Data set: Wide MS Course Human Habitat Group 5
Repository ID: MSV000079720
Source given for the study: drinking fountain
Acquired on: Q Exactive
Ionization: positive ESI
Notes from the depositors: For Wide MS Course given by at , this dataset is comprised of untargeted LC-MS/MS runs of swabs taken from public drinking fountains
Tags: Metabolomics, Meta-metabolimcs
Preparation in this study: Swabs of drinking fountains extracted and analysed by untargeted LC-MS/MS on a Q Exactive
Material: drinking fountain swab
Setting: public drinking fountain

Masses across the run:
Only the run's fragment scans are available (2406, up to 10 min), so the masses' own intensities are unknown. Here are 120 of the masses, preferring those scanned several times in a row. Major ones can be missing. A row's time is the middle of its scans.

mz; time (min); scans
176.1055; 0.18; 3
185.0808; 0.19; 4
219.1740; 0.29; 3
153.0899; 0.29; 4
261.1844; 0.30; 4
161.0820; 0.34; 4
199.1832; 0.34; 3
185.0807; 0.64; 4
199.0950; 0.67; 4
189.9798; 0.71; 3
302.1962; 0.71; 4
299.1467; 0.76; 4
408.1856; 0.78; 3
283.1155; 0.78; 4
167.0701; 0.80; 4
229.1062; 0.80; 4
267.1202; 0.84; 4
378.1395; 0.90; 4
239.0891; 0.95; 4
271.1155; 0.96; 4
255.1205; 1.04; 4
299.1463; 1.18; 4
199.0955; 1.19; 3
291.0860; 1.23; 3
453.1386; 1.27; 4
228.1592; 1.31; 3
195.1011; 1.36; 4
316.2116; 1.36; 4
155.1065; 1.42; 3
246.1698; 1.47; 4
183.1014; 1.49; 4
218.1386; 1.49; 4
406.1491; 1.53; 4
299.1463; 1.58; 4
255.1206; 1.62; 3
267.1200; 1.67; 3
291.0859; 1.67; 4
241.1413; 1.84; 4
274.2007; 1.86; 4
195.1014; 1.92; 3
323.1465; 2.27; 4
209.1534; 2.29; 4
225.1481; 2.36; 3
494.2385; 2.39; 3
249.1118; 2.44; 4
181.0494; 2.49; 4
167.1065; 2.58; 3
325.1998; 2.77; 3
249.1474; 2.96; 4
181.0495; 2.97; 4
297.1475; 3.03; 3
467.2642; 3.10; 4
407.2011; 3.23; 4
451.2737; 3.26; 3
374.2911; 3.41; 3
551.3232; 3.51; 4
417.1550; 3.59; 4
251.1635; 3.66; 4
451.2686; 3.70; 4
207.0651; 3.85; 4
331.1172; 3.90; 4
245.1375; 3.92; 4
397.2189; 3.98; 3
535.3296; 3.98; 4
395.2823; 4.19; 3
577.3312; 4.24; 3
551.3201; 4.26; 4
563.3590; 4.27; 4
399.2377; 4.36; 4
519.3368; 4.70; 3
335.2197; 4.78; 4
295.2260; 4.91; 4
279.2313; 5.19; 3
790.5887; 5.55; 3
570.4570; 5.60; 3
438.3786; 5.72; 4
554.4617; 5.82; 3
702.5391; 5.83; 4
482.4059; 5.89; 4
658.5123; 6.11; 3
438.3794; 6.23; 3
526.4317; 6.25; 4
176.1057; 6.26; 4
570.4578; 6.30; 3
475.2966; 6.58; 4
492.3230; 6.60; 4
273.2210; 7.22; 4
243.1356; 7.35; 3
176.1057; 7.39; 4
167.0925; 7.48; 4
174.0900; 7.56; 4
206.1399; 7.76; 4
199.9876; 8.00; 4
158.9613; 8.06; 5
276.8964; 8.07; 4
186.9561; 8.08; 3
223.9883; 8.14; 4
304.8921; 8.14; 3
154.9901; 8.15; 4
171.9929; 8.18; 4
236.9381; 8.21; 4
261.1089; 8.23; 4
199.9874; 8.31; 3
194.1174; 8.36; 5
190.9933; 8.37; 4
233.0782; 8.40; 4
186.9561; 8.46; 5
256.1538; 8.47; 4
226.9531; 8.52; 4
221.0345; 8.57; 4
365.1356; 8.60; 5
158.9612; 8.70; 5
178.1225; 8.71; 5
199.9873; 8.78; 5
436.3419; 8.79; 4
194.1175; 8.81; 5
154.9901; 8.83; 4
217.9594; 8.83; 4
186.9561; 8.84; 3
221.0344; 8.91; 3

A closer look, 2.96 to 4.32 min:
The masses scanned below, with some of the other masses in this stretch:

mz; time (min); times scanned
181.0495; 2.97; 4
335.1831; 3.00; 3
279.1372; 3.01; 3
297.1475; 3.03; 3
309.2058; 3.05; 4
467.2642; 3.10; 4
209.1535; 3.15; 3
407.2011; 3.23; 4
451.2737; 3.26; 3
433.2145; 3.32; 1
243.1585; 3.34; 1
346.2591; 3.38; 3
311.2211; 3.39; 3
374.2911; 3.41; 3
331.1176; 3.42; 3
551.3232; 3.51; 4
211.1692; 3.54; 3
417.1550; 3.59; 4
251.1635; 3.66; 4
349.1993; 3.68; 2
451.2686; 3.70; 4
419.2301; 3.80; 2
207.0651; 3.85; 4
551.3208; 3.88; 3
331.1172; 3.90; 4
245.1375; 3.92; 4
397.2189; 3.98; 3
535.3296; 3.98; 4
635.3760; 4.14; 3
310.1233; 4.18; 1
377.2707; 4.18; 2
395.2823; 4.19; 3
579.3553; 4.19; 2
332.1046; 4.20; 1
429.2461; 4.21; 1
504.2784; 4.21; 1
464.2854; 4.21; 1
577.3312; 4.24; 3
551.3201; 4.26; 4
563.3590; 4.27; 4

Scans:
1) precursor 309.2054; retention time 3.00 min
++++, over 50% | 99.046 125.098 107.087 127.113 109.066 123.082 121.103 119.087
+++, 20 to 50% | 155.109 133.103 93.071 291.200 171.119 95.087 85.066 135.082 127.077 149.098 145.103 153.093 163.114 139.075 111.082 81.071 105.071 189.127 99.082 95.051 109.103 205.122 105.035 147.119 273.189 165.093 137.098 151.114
The ion is C18H29O4+. This scan alone may not settle the call. Much of the strong signal is not assigned to this ion.

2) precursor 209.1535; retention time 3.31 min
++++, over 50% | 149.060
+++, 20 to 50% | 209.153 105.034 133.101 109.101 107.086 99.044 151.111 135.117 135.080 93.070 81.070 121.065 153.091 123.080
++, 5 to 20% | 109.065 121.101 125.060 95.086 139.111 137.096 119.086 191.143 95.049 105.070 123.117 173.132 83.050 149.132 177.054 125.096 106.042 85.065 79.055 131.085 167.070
C13H21O2+; most likely C13H20O2 as [M+H]+. No structure assigned.
Peaks: 79.055: C6H7+ loss of C7H14O2; 81.070: C6H9+ loss of C7H12O2; 83.050: C5H7O+ loss of C8H14O; 85.065: C5H9O+ loss of C8H12O; 93.070: C7H9+ loss of C6H12O2; 95.049: C6H7O+ loss of C7H14O; 95.086: C7H11+ loss of C6H10O2; 99.044: C5H7O2+ loss of C8H14; 105.034: C7H5O+; 105.070: C8H9+ loss of C5H12O2; 106.042: C7H6O+•; 107.086: C8H11+ loss of C5H10O2; 109.065: C7H9O+ loss of C6H12O; 109.101: C8H13+ loss of C5H8O2; 119.086: C9H11+ loss of C4H10O2; 121.065: C8H9O+ loss of C5H12O; 123.117: C9H15+ loss of C4H6O2; 125.060: C7H9O2+ loss of C6H12; 131.085: C10H11+; 135.117: C10H15+ loss of C3H6O2; 137.096: C9H13O+ loss of C4H8O; 139.111: C9H15O+ loss of C4H6O; 149.132: C11H17+ loss of C2H4O2; 151.111: C10H15O+ loss of C3H6O; 173.132: C13H17+ loss of 2 H2O; 191.143: C13H19O+ loss of H2O; 209.153: precursor
Structure candidates for C13H20O2 [M+H]+, most likely first: CC(=O)C=CC12OC1(C)CCCC2(C)C (12%); CC1=CC(=O)CC(C)(C)C1C=CC(C)O (6%); something else (82%)

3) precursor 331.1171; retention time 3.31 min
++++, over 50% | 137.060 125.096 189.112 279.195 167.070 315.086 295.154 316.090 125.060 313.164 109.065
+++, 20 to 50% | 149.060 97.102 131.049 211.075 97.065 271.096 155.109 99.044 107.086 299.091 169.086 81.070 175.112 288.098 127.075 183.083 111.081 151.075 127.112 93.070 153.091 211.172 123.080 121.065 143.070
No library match. Candidate ion formulas, none certain: C18H19O6+ 0.67. If right, neutral C18H18O6, [M+H]+. Under C18H19O6+: fragment formulas: 315.086 C17H15O6+, 299.091 C17H15O5+, 271.096 C16H15O4+, 211.075 C14H11O2+, 175.112 C12H15O+, 169.086 C9H13O3+, 167.070 C9H11O3+, 151.075 C9H11O2+, 149.060 C9H9O2+, 143.070 C7H11O3+, 137.060 C8H9O2+, 131.049 C9H7O+, 127.075 C7H11O2+, 125.060 C7H9O2+, 121.065 C8H9O+, 111.081 C7H11O+, 109.065 C7H9O+, 107.086 C8H11+, 99.044 C5H7O2+, 97.102 C7H13+, 97.065 C6H9O+, 93.070 C7H9+, 81.070 C6H9+. Neutral losses: CH4O to 299.091, C2H4O2 to 271.096.

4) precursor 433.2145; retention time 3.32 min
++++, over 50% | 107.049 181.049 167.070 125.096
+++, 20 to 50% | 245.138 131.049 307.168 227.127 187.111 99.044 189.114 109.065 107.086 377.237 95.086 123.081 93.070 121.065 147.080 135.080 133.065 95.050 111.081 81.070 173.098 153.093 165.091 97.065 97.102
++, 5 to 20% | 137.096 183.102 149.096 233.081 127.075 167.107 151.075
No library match. Candidate ion formulas, none certain: C23H33N2O4S+ 0.17. Small ions: 137.096 C9H13O+, 121.065 C8H9O+, 111.081 C7H11O+, 109.065 C7H9O+, 107.086 C8H11+, 107.049 C7H7O+, 99.044 C5H7O2+, 97.102 C7H13+, 97.065 C6H9O+, 95.086 C7H11+, 95.050 C6H7O+, 93.070 C7H9+, 81.070 C6H9+.

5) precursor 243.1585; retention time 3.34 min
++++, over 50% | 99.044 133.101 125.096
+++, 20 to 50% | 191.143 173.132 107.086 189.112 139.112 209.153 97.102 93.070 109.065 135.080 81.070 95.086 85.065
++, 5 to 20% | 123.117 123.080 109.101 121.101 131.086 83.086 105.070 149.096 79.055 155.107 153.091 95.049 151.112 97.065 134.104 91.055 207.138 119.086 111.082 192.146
C13H23O4+; most likely C13H22O4 as [M+H]+. No structure assigned.
Peaks: 79.055: C6H7+ loss of C7H16O4; 81.070: C6H9+ loss of C7H14O4; 83.086: C6H11+ loss of C7H12O4; 85.065: C5H9O+ loss of C8H14O3; 91.055: C7H7+; 93.070: C7H9+ loss of C6H14O4; 95.049: C6H7O+ loss of C7H16O3; 95.086: C7H11+ loss of C6H12O4; 97.065: C6H9O+ loss of C7H14O3; 97.102: C7H13+ loss of C6H10O4; 99.044: C5H7O2+ loss of C8H16O2; 105.070: C8H9+; 107.086: C8H11+ loss of C5H12O4; 109.065: C7H9O+ loss of C6H14O3; 109.101: C8H13+ loss of C5H10O4; 119.086: C9H11+; 123.117: C9H15+ loss of C4H8O4; 131.086: C10H11+; 139.112: C9H15O+ loss of C4H8O3; 151.112: C10H15O+ loss of C3H8O3; 155.107: C9H15O2+ loss of C4H8O2; 189.112: C9H17O4+ loss of C4H6; 207.138: C13H19O2+ loss of 2 H2O
Structure candidates for C13H22O4 [M+H]+, most likely first: 9-hydroxy-8-oxo-3-methyldodecan-4-olide, CCCC(O)C(=O)CCCC1OC(=O)CC1C (5%); CCCC1OC(=O)C(C)C2CCC(O2)C1(C)O (in silico) (4%); Spicifernin B, CCC(C)C(=O)CC(COC=O)C(C)C(C)=O (3%); something else (88%)

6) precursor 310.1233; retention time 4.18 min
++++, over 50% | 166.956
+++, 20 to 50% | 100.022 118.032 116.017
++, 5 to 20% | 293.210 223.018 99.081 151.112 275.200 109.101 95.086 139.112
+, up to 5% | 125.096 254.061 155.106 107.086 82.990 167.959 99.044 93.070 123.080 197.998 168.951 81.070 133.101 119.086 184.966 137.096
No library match. No confident formula. Small ions: 109.101 C8H13+, 99.081 C6H11O+, 95.086 C7H11+.

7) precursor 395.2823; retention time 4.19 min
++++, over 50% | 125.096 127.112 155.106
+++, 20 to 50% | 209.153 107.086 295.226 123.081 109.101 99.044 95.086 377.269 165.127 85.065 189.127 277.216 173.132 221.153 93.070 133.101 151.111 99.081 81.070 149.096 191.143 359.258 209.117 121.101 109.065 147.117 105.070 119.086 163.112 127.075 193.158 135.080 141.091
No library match. Candidate ion formulas, none certain: C20H43O5S+ 0.55. If right, neutral C20H42O5S, [M+H]+. Under C20H43O5S+: peaks explained: 295.226 C18H31O3+, 277.216 C18H29O2+, 209.153 C13H21O2+, 193.158 C13H21O+, 191.143 C13H19O+, 189.127 C13H17O+, 173.132 C13H17+, 165.127 C11H17O+, 163.112 C11H15O+, 155.106 C9H15O2+, 151.111 C10H15O+, 147.117 C11H15+, 141.091 C8H13O2+, 127.112 C8H15O+, 127.075 C7H11O2+, 119.086 C9H11+, 109.101 C8H13+, 109.065 C7H9O+, 107.086 C8H11+, 105.070 C8H9+, 99.081 C6H11O+, 99.044 C5H7O2+, 95.086 C7H11+, 93.070 C7H9+, 85.065 C5H9O+, 81.070 C6H9+.

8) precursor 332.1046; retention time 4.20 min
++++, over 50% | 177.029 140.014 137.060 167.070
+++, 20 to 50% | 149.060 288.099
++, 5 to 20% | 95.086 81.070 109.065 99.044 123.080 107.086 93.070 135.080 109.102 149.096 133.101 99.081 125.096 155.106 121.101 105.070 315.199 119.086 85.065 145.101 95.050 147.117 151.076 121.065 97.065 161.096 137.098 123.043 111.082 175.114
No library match. No confident formula. Small ions: 151.076 C9H11O2+, 147.117 C11H15+, 145.101 C11H13+, 121.065 C8H9O+, 119.086 C9H11+, 109.102 C8H13+, 109.065 C7H9O+, 107.086 C8H11+, 105.070 C8H9+, 99.081 C6H11O+, 99.044 C5H7O2+, 97.065 C6H9O+, 95.086 C7H11+, 93.070 C7H9+, 85.065 C5H9O+, 81.070 C6H9+.

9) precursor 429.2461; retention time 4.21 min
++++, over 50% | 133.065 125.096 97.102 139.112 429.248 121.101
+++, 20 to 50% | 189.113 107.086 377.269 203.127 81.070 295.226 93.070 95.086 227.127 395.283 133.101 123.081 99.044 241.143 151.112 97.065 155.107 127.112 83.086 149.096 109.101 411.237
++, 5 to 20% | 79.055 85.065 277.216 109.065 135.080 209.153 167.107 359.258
The ion is C22H37O8+. This scan alone may not settle the call.
Peaks: 79.055: C6H7+; 81.070: C6H9+; 83.086: C6H11+; 85.065: C5H9O+; 93.070: C7H9+; 95.086: C7H11+; 97.065: C6H9O+; 97.102: C7H13+; 99.044: C5H7O2+; 107.086: C8H11+; 109.065: C7H9O+; 109.101: C8H13+; 127.112: C8H15O+; 133.065: C9H9O+; 139.112: C9H15O+; 151.112: C10H15O+; 155.107: C9H15O2+; 167.107: C10H15O2+; 203.127: C10H19O4+; 209.153: C13H21O2+; 227.127: C12H19O4+; 241.143: C13H21O4+ loss of C9H16O4; 277.216: C18H29O2+ loss of C4H8O6; 295.226: C18H31O3+ loss of C4H6O5; 411.237: C22H35O7+ loss of H2O; 429.248: precursor

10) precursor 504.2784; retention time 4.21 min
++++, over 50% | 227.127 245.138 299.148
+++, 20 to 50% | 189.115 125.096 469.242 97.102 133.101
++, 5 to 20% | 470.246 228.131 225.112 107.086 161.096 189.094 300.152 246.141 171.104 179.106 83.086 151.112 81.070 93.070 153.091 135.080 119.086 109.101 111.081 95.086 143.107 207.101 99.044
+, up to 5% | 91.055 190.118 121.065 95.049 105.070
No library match. No confident formula. Neutral losses: H2O + NH3 to 469.242. Small ions: 151.112 C10H15O+, 143.107 C8H15O2+, 119.086 C9H11+, 111.081 C7H11O+, 109.101 C8H13+, 107.086 C8H11+, 99.044 C5H7O2+, 97.102 C7H13+, 95.086 C7H11+, 93.070 C7H9+, 83.086 C6H11+, 81.070 C6H9+.

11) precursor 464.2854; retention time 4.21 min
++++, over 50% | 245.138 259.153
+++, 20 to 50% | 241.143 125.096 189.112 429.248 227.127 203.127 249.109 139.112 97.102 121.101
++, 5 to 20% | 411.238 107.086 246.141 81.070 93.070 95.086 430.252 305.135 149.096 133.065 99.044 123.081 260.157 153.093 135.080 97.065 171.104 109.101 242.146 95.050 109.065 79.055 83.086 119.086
Ion formula probably C22H42NO9+.
Peaks: 79.055: C6H7+; 81.070: C6H9+; 83.086: C6H11+; 93.070: C7H9+; 95.050: C6H7O+; 95.086: C7H11+; 97.065: C6H9O+; 97.102: C7H13+; 99.044: C5H7O2+; 107.086: C8H11+; 109.065: C7H9O+; 109.101: C8H13+; 119.086: C9H11+; 133.065: C9H9O+; 139.112: C9H15O+; 189.112: C9H17O4+; 203.127: C10H19O4+; 227.127: C12H19O4+; 241.143: C13H21O4+; 245.138: C12H21O5+; 259.153: C13H23O5+; 411.238: C22H35O7+ loss of 2 H2O + NH3; 429.248: C22H37O8+ loss of H2O + NH3

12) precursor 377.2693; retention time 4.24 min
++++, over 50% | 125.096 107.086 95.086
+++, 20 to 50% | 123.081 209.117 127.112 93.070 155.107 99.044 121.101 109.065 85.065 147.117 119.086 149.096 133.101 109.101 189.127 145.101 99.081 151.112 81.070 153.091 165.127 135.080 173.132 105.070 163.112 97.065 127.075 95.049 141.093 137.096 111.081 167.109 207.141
Ion formula probably C23H37O4+. This scan alone may not settle the call.
Peaks: 81.070: C6H9+; 85.065: C5H9O+; 93.070: C7H9+; 95.049: C6H7O+; 95.086: C7H11+; 97.065: C6H9O+; 99.044: C5H7O2+; 99.081: C6H11O+; 105.070: C8H9+; 107.086: C8H11+; 109.065: C7H9O+; 109.101: C8H13+; 111.081: C7H11O+; 119.086: C9H11+; 127.075: C7H11O2+; 127.112: C8H15O+; 137.096: C9H13O+; 145.101: C11H13+; 147.117: C11H15+; 151.112: C10H15O+; 155.107: C9H15O2+; 163.112: C11H15O+; 165.127: C11H17O+; 173.132: C13H17+; 189.127: C13H17O+ loss of C10H20O3; 209.117: C12H17O3+ loss of C11H20O

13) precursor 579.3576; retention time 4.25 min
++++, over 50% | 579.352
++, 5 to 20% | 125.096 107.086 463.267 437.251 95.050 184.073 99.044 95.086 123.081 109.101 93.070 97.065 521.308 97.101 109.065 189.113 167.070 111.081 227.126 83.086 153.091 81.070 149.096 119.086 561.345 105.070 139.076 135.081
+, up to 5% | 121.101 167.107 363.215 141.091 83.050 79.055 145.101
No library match. Candidate ion formulas, none certain: C30H51N4O5S+ 0.08. Small ions: 145.101 C11H13+, 119.086 C9H11+, 111.081 C7H11O+, 109.101 C8H13+, 109.065 C7H9O+, 107.086 C8H11+, 105.070 C8H9+, 99.044 C5H7O2+, 97.101 C7H13+, 97.065 C6H9O+, 95.086 C7H11+, 95.050 C6H7O+, 93.070 C7H9+, 83.086 C6H11+, 83.050 C5H7O+, 81.070 C6H9+, 79.055 C6H7+.

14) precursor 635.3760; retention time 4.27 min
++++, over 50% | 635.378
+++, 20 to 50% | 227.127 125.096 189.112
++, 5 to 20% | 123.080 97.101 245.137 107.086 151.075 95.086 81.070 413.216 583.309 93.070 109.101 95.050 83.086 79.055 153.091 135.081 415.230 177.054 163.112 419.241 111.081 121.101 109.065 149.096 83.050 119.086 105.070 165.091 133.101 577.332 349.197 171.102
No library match. Candidate ion formulas, none certain: C33H56NaO10+ 0.18. Small ions: 119.086 C9H11+, 111.081 C7H11O+, 109.101 C8H13+, 109.065 C7H9O+, 107.086 C8H11+, 105.070 C8H9+, 97.101 C7H13+, 95.086 C7H11+, 95.050 C6H7O+, 93.070 C7H9+, 83.086 C6H11+, 83.050 C5H7O+, 81.070 C6H9+, 79.055 C6H7+.

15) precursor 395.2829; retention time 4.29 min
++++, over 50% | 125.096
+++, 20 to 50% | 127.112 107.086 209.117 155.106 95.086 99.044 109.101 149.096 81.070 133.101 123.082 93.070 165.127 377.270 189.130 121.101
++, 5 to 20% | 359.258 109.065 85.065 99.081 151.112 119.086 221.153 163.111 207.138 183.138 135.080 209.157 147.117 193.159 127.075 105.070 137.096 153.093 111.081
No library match. Candidate ion formulas, none certain: C20H43O5S+ 0.11. Small ions: 151.112 C10H15O+, 147.117 C11H15+, 137.096 C9H13O+, 127.112 C8H15O+, 127.075 C7H11O2+, 119.086 C9H11+, 111.081 C7H11O+, 109.101 C8H13+, 109.065 C7H9O+, 107.086 C8H11+, 105.070 C8H9+, 99.081 C6H11O+, 99.044 C5H7O2+, 95.086 C7H11+, 93.070 C7H9+, 85.065 C5H9O+, 81.070 C6H9+.

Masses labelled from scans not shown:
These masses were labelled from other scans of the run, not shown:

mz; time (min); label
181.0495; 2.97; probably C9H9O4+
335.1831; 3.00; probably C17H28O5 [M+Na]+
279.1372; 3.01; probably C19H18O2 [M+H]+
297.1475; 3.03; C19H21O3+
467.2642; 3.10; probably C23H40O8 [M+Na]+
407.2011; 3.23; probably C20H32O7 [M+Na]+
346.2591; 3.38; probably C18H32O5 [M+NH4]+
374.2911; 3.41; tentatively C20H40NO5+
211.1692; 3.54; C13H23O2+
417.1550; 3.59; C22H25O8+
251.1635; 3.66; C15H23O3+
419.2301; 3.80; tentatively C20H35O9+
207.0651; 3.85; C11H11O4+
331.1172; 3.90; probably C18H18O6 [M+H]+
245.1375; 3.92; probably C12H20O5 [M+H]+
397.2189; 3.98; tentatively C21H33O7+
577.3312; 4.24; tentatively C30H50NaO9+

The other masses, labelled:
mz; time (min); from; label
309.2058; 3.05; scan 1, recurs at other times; probably C18H29O4+ (the spectrum may be mixed) (perhaps background, or a peak's tail)
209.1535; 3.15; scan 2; probably C13H20O2 [M+H]+
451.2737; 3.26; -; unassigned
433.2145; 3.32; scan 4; unassigned
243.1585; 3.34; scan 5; probably C13H22O4 [M+H]+
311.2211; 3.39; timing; probably [M+H-H2O]+ of the molecule that gives 346.2591 (C18H32O5)
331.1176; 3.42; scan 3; unassigned
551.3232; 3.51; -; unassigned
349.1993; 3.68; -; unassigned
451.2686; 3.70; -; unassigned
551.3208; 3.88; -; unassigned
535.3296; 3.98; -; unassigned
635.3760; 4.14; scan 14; unassigned
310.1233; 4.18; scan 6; unassigned
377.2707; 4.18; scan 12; tentatively C23H37O4+
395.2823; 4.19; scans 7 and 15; unassigned
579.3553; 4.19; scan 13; unassigned
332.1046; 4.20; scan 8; unassigned
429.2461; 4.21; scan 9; probably C22H37O8+
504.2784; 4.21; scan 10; unassigned
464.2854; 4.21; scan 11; tentatively C22H42NO9+
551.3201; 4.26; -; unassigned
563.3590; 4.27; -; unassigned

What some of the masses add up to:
- At 3.38 min, 2 masses probably come from one molecule, C18H32O5: 346.2591 [M+NH4]+ and 311.2211 [M+H-H2O]+.